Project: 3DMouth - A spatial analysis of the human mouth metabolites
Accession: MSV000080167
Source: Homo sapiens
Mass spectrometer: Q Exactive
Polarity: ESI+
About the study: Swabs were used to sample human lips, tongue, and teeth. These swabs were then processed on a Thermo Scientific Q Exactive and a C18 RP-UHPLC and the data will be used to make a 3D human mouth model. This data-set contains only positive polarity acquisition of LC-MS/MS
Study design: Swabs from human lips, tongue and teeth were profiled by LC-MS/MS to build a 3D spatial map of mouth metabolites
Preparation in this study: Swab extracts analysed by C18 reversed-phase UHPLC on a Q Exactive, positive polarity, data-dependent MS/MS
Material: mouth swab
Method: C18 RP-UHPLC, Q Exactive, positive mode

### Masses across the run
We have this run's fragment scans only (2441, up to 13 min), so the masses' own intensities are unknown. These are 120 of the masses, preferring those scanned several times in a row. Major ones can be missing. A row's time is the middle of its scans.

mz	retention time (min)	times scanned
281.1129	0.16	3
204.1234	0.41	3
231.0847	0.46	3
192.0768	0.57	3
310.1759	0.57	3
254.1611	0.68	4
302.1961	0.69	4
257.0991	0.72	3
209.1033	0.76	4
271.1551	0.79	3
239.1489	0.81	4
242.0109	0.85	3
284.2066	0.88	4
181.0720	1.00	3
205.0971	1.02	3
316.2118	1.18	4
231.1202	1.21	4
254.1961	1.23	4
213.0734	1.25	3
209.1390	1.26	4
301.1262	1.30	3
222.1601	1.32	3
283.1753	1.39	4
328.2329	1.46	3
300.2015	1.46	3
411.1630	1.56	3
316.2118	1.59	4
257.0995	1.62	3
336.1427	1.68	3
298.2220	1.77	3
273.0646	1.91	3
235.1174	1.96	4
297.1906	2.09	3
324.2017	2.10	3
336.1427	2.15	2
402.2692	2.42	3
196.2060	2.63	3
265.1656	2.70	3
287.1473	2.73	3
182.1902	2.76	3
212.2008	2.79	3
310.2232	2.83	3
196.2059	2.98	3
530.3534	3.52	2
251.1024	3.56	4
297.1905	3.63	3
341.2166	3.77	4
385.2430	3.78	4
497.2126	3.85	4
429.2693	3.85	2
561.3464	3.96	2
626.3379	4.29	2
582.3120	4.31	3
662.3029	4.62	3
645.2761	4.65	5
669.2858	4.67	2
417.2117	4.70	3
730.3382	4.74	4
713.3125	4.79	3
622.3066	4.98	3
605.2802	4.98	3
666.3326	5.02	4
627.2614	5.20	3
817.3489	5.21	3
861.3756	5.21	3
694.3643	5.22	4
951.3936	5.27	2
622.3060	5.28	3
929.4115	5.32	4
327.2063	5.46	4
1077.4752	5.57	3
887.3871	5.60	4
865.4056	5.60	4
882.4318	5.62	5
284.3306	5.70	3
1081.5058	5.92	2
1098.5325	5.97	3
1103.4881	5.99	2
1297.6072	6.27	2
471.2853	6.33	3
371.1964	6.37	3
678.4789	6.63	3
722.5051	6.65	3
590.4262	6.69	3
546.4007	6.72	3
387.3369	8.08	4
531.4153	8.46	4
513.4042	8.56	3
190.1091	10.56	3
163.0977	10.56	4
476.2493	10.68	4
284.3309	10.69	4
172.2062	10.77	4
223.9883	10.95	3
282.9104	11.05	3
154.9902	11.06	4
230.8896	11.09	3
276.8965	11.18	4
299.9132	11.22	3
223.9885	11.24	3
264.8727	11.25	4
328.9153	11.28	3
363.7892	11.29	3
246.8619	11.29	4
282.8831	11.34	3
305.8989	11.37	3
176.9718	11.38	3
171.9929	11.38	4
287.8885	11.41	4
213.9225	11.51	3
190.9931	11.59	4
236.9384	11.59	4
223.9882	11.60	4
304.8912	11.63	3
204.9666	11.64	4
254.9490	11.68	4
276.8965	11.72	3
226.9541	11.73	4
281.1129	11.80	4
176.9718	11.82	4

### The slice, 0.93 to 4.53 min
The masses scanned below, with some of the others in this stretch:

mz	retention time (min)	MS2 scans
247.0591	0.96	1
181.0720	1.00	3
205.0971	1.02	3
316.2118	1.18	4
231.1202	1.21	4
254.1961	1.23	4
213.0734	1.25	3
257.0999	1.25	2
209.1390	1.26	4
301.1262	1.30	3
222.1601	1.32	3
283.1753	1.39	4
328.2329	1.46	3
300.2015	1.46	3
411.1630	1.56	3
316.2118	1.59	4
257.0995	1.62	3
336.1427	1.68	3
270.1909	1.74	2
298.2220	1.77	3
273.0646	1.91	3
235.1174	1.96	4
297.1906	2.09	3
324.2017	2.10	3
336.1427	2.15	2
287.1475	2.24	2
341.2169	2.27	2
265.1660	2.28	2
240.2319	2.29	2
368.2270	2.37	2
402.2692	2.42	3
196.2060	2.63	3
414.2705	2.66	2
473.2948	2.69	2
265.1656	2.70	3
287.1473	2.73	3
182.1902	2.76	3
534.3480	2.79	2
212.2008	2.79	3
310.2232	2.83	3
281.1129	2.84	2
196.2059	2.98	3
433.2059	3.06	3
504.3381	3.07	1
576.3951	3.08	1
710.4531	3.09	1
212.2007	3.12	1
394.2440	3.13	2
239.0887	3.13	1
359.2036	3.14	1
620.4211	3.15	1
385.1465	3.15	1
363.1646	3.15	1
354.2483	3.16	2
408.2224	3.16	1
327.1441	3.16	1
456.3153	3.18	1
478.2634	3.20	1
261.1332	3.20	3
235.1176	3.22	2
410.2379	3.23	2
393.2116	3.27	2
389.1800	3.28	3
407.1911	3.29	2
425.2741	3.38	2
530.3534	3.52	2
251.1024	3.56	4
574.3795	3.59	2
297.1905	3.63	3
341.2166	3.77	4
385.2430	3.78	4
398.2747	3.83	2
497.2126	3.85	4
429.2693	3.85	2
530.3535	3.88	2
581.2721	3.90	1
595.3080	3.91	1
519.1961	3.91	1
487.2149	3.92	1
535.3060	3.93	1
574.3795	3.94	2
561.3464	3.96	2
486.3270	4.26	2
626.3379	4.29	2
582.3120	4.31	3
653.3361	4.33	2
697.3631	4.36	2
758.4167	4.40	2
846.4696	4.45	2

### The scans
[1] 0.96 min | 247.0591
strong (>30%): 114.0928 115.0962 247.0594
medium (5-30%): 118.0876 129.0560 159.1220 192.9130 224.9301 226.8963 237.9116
The ion is C9H12KN4O2+. Another ion of the same compound would help confirm this.

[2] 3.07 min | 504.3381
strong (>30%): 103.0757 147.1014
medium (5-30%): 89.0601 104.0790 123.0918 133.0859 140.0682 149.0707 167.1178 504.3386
Assigned ions: 147.1014 C7H15O3+, 103.0757 C5H11O2+, 89.0601 C4H9O2+. Likely formula C22H46O11 ([M+NH4]+, ion C22H50NO11+). (p = 0.97).
Possible structures for C22H46O11 [M+NH4]+ (probability): COCCOCCOCCOCCOCCOCCOCCOCCOCCOCCOC (27%) | something else (73%)

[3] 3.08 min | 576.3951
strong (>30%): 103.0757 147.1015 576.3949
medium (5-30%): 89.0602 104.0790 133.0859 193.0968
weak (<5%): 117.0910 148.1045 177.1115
Likely formula C26H54O12 ([M+NH4]+, ion C26H58NO12+). (p = 0.76). Likely class: Organooxygen compounds.
Possible structures for C26H54O12 [M+NH4]+ (probability): COCCOCCOCCOCCOCCOCCOCCOCCOCCOCCOCCOC(C)C (47%) | CCCOCCOCCOCCOCCOCCOCCOCCOCCOCCOCCOCCOC (10%) | CCOCCOCCOCCOCCOCCOCCOCCOCCOCCOCCOCCOCC (3%) | something else (40%)

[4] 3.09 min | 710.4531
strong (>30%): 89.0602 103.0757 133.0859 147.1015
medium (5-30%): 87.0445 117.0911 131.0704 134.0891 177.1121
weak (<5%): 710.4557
Assigned product ions: 177.1121 C8H17O4+, 147.1015 C7H15O3+, 117.0911 C6H13O2+, 103.0757 C5H11O2+, 89.0602 C4H9O2+, 87.0445 C4H7O2+. [M+NH4]+ of C31H64O16; best candidate, uncertain: COCCOCCOCCOCCOCCOCCOCCOCCOCCOCCOCCOCCOCCOCCOCCO. (p = 0.62).
Possible structures for C31H64O16 [M+NH4]+ (probability): COCCOCCOCCOCCOCCOCCOCCOCCOCCOCCOCCOCCOCCOCCOCCO (62%) | something else (38%)

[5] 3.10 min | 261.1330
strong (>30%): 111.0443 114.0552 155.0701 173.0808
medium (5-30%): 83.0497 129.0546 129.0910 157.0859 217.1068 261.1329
Assigned product ions: 157.0859 C8H13O3+, 129.0546 C6H9O3+, 111.0443 C6H7O2+, 83.0497 C5H7O+. Ion formula probably C12H21O6+. (p = 0.59)

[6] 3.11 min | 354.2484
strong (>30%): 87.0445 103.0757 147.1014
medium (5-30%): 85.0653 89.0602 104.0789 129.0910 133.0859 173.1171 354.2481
Fragment formulas: 147.1014 C7H15O3+, 103.0757 C5H11O2+, 87.0445 C4H7O2+. Likely formula C16H32O7 ([M+NH4]+, ion C16H36NO7+). (p = 0.88)

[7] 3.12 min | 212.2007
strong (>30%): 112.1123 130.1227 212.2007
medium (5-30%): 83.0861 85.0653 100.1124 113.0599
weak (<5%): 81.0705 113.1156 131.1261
Peaks explained: 130.1227 C7H16NO+, 112.1123 C7H14N+, 100.1124 C6H14N+, 83.0861 C6H11+. Likely formula C13H25NO ([M+H]+, ion C13H26NO+). (p = 0.73)

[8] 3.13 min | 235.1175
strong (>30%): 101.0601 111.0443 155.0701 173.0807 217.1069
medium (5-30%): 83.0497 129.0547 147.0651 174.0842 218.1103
Fragment formulas: 129.0547 C6H9O3+, 111.0443 C6H7O2+, 101.0601 C5H9O2+. Tentatively 6-[2-(2-hydroxyethoxy)ethoxy]-6-oxohexanoic acid, O=C(O)CCCCC(=O)OCCOCCO or a related isomer (C10H18O6, [M+H]+). (p = 0.51).
Possible structures for C10H18O6 [M+H]+ (probability): 6-[2-(2-hydroxyethoxy)ethoxy]-6-oxohexanoic acid, O=C(O)CCCCC(=O)OCCOCCO (33%) | bis(2-hydroxyethyl) hexanedioate, O=C(CCCCC(=O)OCCO)OCCO (18%) | something else (49%)

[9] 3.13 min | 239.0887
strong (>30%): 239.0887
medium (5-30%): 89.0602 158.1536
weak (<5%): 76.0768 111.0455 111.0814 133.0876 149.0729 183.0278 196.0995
[M+Na]+ of C10H16O5; best candidate, uncertain: Lactone G (AA-DEG), O=C1CCCCC(=O)OCCOCCO1. Another ion of the same compound would help confirm this. (p = 0.58)

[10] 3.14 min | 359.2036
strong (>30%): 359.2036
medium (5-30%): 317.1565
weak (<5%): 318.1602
Elutes with scan 6, and together they fit one molecule, C16H32O7, as [M+NH4]+ there and [M+Na]+ here. The ion is then C16H32NaO7+.
Possible structures for C16H32O7 [M+Na]+ (probability): C=CCOCCOCCOCCOCCOCCOCCOC (20%) | something else (80%)

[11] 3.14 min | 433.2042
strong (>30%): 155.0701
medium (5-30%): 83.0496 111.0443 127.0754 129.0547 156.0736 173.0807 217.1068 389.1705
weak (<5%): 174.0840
[M+H]+ of C20H32O10; best candidate, uncertain: 1,4,7,14,17,20-hexaoxacyclohexacosane-8,13,21,26-tetrone, O=C1CCCCC(=O)OCCOCCOC(=O)CCCCC(=O)OCCOCCO1. (p = 0.67).
Possible structures for C20H32O10 [M+H]+ (probability): 1,4,7,14,17,20-hexaoxacyclohexacosane-8,13,21,26-tetrone, O=C1CCCCC(=O)OCCOCCOC(=O)CCCCC(=O)OCCOCCO1 (67%) | something else (33%)

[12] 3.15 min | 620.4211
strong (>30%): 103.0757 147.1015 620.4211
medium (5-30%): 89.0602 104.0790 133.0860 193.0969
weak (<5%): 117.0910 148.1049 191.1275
Likely formula C28H58O13 ([M+NH4]+, ion C28H62NO13+). (p = 0.79)

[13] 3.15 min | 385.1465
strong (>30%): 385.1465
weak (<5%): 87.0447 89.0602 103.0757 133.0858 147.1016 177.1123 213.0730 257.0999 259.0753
[M+Na]+ of C16H26O9; best candidate, uncertain: O=C(O)CCCCC(=O)OCCOCCOC(=O)CCCCC(=O)O. (p = 0.52) Likely class: Carboxylic acids and derivatives. Another ion of the same compound would help confirm this.

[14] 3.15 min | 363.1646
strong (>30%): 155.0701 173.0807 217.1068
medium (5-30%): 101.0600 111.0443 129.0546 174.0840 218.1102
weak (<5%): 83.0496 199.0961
Comes out with scan 13, and the two masses fit one molecule, C16H26O9, as [M+Na]+ there and [M+H]+ here. Assigned ions: 129.0546 C6H9O3+, 111.0443 C6H7O2+, 101.0600 C5H9O2+, 83.0496 C5H7O+. [M+H]+ of C16H26O9; best candidate, uncertain: O=C(O)CCCCC(=O)OCCOCCOC(=O)CCCCC(=O)O. (p = 0.57). Likely class: Carboxylic acids and derivatives.
Possible structures for C16H26O9 [M+H]+ (probability): O=C(O)CCCCC(=O)OCCOCCOC(=O)CCCCC(=O)O (57%) | something else (43%)

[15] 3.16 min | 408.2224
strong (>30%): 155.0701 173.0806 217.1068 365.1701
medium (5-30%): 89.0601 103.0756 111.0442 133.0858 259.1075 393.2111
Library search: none. Tentative formulas, best first: C18H34NO9+, score 0.47. Low-mass fragments fit 89.0601 C4H9O2+. Commonly read as 89.0601 (polyethylene glycol unit), though other structures fit.

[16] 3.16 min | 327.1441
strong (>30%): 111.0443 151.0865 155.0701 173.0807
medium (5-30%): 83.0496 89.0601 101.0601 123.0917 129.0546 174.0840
Ion formula probably C14H24NaO7+. Another ion of the same compound would help confirm this. (p = 0.79)

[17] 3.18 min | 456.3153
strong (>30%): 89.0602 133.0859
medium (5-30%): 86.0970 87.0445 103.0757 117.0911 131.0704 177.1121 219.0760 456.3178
Ion formula probably C21H46NO9+. (p = 0.67)

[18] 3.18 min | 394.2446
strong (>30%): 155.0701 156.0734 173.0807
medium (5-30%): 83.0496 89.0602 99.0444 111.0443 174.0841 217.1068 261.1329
Ion formula probably C18H36NO8+. This scan alone may not settle the call. (p = 0.76)

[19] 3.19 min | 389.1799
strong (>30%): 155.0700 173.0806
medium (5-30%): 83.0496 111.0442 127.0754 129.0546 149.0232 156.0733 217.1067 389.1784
[M+H]+ of C18H28O9; best candidate, uncertain: 1,4,7,14,17-pentaoxacyclotricosane-8,13,18,23-tetrone, O=C1CCCCC(=O)OCCOC(=O)CCCCC(=O)OCCOCCO1. (p = 0.65).
Possible structures for C18H28O9 [M+H]+ (probability): 1,4,7,14,17-pentaoxacyclotricosane-8,13,18,23-tetrone, O=C1CCCCC(=O)OCCOC(=O)CCCCC(=O)OCCOCCO1 (65%) | something else (35%)

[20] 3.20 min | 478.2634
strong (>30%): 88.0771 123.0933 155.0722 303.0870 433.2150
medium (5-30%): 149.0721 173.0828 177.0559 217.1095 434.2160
Ion formula probably C22H40NO10+. Another ion of the same compound would help confirm this.

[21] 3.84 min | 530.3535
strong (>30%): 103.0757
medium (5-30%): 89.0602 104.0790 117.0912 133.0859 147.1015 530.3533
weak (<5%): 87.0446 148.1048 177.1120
Peaks explained: 147.1015 C7H15O3+, 103.0757 C5H11O2+. [M+NH4]+ of C24H48O11; best candidate, uncertain: C=CCOCCOCCOCCOCCOCCOCCOCCOCCOCCOCCOC. (p = 0.55).
Possible structures for C24H48O11 [M+NH4]+ (probability): C=CCOCCOCCOCCOCCOCCOCCOCCOCCOCCOCCOC (55%) | C=COCCCOCCOCCOCCOCCOCCOCCOCCOCCOCCOC (3%) | something else (42%)

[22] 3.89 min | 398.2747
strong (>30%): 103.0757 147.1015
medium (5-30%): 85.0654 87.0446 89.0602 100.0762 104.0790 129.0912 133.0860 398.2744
[M+NH4]+ of C18H36O8; best candidate, uncertain: C=CCOCCOCCOCCOCCOCCOCCOCCOC. (p = 0.67). Likely class: Organooxygen compounds.
Possible structures for C18H36O8 [M+NH4]+ (probability): C=CCOCCOCCOCCOCCOCCOCCOCCOC (67%) | something else (33%)

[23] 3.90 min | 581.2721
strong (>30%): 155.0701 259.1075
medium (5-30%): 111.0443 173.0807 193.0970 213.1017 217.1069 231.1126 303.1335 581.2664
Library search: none. Tentative formulas, best first: C28H41N2O11+, score 0.22.

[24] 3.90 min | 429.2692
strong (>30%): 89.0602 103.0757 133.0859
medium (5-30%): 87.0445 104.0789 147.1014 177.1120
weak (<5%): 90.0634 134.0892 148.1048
Likely nonaethylene glycol monomethyl ether, COCCOCCOCCOCCOCCOCCOCCOCCOCCO (C19H40O10, [M+H]+). (p = 0.76). Likely class: Organooxygen compounds.
Possible structures for C19H40O10 [M+H]+ (probability): nonaethylene glycol monomethyl ether, COCCOCCOCCOCCOCCOCCOCCOCCOCCO (76%) | something else (24%)

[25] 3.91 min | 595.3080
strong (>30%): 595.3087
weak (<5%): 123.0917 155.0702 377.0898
The ion is C26H52KO12+. Another ion of the same compound would help confirm this.

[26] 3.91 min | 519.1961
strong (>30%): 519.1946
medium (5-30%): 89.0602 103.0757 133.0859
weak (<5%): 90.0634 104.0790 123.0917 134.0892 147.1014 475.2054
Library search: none. No formula scored well. Neutral losses: CO2 to 475.2054. Low-mass fragments fit 89.0602 C4H9O2+. Commonly read as 89.0602 (polyethylene glycol unit), though other structures fit.

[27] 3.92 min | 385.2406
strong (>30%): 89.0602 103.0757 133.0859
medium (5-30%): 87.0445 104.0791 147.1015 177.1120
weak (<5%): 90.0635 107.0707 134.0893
[M+H]+ of C17H36O9; best candidate, uncertain: COCCOCCOCCOCCOCCOCCOCCOCCO. (p = 0.53).
Possible structures for C17H36O9 [M+H]+ (probability): COCCOCCOCCOCCOCCOCCOCCOCCO (53%) | something else (47%)

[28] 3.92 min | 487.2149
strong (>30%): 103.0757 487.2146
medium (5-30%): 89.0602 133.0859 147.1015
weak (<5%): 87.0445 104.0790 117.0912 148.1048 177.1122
Likely formula C21H36O11 ([M+Na]+, ion C21H36NaO11+). Another ion of the same compound would help confirm this. (p = 0.89)

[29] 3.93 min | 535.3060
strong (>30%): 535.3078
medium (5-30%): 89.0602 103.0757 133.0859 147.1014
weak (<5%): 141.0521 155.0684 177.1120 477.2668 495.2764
Elutes with scan 21, and together they fit one molecule, C24H48O11, as [M+NH4]+ there and [M+Na]+ here. So this ion is probably C24H48NaO11+.

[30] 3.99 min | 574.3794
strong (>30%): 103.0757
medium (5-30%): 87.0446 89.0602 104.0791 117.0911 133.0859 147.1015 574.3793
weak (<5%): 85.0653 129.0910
Fragments: 147.1015 C7H15O3+, 103.0757 C5H11O2+, 89.0602 C4H9O2+. [M+NH4]+ of C26H52O12; best candidate, uncertain: C=CCOCCOCCOCCOCCOCCOCCOCCOCCOCCOCCOCCOC. (p = 0.50). Likely class: Organooxygen compounds.
Possible structures for C26H52O12 [M+NH4]+ (probability): C=CCOCCOCCOCCOCCOCCOCCOCCOCCOCCOCCOCCOC (50%) | COCCOCCOCCOCCOCCOCCOCCOCCOCCOCCOC1CCCCO1 (6%) | COCCOCCOCCOCCOCCOCCOCCOCCOCCOCCC(=O)OC(C)(C)C (5%) | something else (39%)

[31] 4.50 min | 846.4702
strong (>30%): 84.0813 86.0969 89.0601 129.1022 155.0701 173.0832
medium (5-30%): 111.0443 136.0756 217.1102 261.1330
Ion formula probably C38H72NO19+. (p = 0.64)

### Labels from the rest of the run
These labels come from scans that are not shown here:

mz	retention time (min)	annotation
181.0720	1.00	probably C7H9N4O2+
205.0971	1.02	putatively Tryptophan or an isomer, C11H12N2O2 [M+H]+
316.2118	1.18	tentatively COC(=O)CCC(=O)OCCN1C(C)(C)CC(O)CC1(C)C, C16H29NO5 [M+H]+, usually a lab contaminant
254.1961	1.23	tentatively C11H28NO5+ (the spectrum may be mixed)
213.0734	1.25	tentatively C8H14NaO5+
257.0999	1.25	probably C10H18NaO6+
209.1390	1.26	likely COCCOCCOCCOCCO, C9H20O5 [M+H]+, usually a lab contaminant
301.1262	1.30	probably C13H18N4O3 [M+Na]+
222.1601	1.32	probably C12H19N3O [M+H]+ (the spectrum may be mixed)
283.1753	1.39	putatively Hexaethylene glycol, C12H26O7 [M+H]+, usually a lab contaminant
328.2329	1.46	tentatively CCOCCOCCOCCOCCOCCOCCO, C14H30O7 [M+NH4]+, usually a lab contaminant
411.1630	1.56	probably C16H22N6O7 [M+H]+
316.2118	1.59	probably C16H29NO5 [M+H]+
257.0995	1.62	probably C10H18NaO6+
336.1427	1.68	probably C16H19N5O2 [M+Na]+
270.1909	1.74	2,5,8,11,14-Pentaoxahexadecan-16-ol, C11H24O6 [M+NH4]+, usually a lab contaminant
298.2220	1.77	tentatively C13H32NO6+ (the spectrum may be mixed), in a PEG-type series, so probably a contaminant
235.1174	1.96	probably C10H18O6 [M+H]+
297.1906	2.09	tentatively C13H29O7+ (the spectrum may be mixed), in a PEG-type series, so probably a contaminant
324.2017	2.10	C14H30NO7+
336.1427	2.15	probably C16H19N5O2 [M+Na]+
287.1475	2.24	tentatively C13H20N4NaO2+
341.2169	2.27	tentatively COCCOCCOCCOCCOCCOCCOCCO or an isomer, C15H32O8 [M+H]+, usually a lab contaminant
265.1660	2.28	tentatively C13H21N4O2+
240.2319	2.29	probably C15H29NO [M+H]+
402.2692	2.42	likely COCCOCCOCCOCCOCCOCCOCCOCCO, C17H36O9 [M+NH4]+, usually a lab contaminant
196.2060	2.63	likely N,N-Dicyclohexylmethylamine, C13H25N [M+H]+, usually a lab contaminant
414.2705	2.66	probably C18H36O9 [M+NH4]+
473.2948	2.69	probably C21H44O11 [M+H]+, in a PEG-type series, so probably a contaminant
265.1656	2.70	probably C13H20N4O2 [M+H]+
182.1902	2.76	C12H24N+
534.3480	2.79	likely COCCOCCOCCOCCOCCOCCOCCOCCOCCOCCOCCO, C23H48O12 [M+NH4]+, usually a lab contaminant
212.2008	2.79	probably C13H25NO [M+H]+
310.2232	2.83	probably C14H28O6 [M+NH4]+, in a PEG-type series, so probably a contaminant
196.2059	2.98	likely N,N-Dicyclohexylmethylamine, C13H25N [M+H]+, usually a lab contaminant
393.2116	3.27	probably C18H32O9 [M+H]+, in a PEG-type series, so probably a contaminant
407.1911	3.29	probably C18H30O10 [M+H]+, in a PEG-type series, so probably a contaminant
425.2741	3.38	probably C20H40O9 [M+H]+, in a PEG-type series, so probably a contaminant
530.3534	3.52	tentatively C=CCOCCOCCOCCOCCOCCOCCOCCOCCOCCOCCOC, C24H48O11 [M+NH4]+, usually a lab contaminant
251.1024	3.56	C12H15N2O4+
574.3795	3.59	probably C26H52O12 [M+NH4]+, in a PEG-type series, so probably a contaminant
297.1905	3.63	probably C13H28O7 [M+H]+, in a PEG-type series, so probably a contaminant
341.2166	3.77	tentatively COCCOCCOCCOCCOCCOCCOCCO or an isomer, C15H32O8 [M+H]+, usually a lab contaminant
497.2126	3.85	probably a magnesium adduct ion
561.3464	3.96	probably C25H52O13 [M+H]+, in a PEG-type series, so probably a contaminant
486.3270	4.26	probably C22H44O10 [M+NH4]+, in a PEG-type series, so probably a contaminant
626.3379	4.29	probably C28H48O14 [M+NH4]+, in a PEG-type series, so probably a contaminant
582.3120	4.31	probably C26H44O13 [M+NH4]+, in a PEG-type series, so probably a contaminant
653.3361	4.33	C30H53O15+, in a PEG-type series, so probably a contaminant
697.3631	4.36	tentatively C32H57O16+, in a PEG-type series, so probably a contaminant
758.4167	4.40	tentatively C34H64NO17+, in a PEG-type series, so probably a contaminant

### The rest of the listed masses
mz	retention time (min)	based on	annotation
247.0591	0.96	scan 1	probably C9H12KN4O2+
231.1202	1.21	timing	probably [M+Na]+ of the molecule that gives 209.1390 (likely COCCOCCOCCOCCO), usually a lab contaminant
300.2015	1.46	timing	probably [M+NH4]+ of the molecule that gives 283.1753 (putatively Hexaethylene glycol), usually a lab contaminant
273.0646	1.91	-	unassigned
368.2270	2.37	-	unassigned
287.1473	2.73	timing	probably [M+Na]+ of the molecule that gives 265.1656 (C13H20N4O2)
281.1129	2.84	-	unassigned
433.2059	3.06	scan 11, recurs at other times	tentatively 1,4,7,14,17,20-hexaoxacyclohexacosane-8,13,21,26-tetrone, C20H32O10 [M+H]+, usually a lab contaminant (perhaps background, or a peak's tail)
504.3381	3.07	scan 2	probably C22H46O11 [M+NH4]+
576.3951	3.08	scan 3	probably C26H54O12 [M+NH4]+, in a PEG-type series, so probably a contaminant
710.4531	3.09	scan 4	tentatively COCCOCCOCCOCCOCCOCCOCCOCCOCCOCCOCCOCCOCCOCCOCCO, C31H64O16 [M+NH4]+, usually a lab contaminant
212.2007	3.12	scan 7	probably C13H25NO [M+H]+
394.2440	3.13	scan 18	tentatively C18H36NO8+, in a PEG-type series, so probably a contaminant
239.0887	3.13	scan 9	tentatively Lactone G (AA-DEG), C10H16O5 [M+Na]+, usually a lab contaminant
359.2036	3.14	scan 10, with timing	probably [M+Na]+ of the molecule that gives 354.2483 (C16H32O7), in a PEG-type series, so probably a contaminant
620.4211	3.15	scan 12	probably C28H58O13 [M+NH4]+, in a PEG-type series, so probably a contaminant
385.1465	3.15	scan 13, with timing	probably [M+Na]+ of the molecule that gives 363.1646 (tentatively O=C(O)CCCCC(=O)OCCOCCOC(=O)CCCCC(=O)O), usually a lab contaminant
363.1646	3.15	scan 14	tentatively O=C(O)CCCCC(=O)OCCOCCOC(=O)CCCCC(=O)O, C16H26O9 [M+H]+, usually a lab contaminant
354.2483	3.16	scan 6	probably C16H32O7 [M+NH4]+, in a PEG-type series, so probably a contaminant
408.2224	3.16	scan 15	unassigned
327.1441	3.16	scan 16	tentatively C14H24NaO7+
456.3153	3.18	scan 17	tentatively C21H46NO9+
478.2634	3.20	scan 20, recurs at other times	tentatively C22H40NO10+ (perhaps background, or a peak's tail)
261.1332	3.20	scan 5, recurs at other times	tentatively C12H21O6+ (perhaps background, or a peak's tail)
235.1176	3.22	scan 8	tentatively 6-[2-(2-hydroxyethoxy)ethoxy]-6-oxohexanoic acid or an isomer, C10H18O6 [M+H]+, usually a lab contaminant
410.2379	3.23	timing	probably [M+NH4]+ of the molecule that gives 393.2116 (C18H32O9), in a PEG-type series, so probably a contaminant
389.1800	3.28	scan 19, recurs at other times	tentatively 1,4,7,14,17-pentaoxacyclotricosane-8,13,18,23-tetrone, C18H28O9 [M+H]+, usually a lab contaminant (perhaps background, or a peak's tail)
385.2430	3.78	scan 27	tentatively COCCOCCOCCOCCOCCOCCOCCOCCO, C17H36O9 [M+H]+, usually a lab contaminant
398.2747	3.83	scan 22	tentatively C=CCOCCOCCOCCOCCOCCOCCOCCOC, C18H36O8 [M+NH4]+, usually a lab contaminant
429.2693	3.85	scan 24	likely nonaethylene glycol monomethyl ether, C19H40O10 [M+H]+, usually a lab contaminant
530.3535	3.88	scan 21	tentatively C=CCOCCOCCOCCOCCOCCOCCOCCOCCOCCOCCOC, C24H48O11 [M+NH4]+, usually a lab contaminant
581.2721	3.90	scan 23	unassigned
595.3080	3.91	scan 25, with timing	probably [M+K]+ of the molecule that gives 574.3795 (tentatively C=CCOCCOCCOCCOCCOCCOCCOCCOCCOCCOCCOCCOC), usually a lab contaminant
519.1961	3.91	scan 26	unassigned
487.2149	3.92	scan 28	probably C21H36O11 [M+Na]+
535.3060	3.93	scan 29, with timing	probably [M+Na]+ of the molecule that gives 530.3535 (tentatively C=CCOCCOCCOCCOCCOCCOCCOCCOCCOCCOCCOC), usually a lab contaminant
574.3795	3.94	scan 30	tentatively C=CCOCCOCCOCCOCCOCCOCCOCCOCCOCCOCCOCCOC, C26H52O12 [M+NH4]+, usually a lab contaminant
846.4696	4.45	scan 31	tentatively C38H72NO19+, in a PEG-type series, so probably a contaminant

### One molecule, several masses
- At 1.26 min, 2 masses probably come from one molecule, likely COCCOCCOCCOCCO (C9H20O5), usually a lab contaminant: 209.1390 [M+H]+ and 231.1202 [M+Na]+.
- At 1.39 min, 2 masses probably come from one molecule, putatively Hexaethylene glycol (C12H26O7), usually a lab contaminant: 283.1753 [M+H]+ and 300.2015 [M+NH4]+.
- At 2.70 min, 2 masses probably come from one molecule, C13H20N4O2: 265.1656 [M+H]+ and 287.1473 [M+Na]+.
- At 3.15 min, 2 masses probably come from one molecule, tentatively O=C(O)CCCCC(=O)OCCOCCOC(=O)CCCCC(=O)O (C16H26O9), usually a lab contaminant: 363.1646 [M+H]+ and 385.1465 [M+Na]+.
- At 3.16 min, 2 masses probably come from one molecule, C16H32O7, in a PEG-type series, so probably a contaminant: 354.2483 [M+NH4]+ and 359.2036 [M+Na]+.
- At 3.27 min, 2 masses probably come from one molecule, C18H32O9, in a PEG-type series, so probably a contaminant: 393.2116 [M+H]+ and 410.2379 [M+NH4]+.
- At 3.88 min, 2 masses probably come from one molecule, tentatively C=CCOCCOCCOCCOCCOCCOCCOCCOCCOCCOCCOC (C24H48O11), usually a lab contaminant: 530.3535 [M+NH4]+ and 535.3060 [M+Na]+.
- At 3.94 min, 2 masses probably come from one molecule, tentatively C=CCOCCOCCOCCOCCOCCOCCOCCOCCOCCOCCOCCOC (C26H52O12), usually a lab contaminant: 574.3795 [M+NH4]+ and 595.3080 [M+K]+.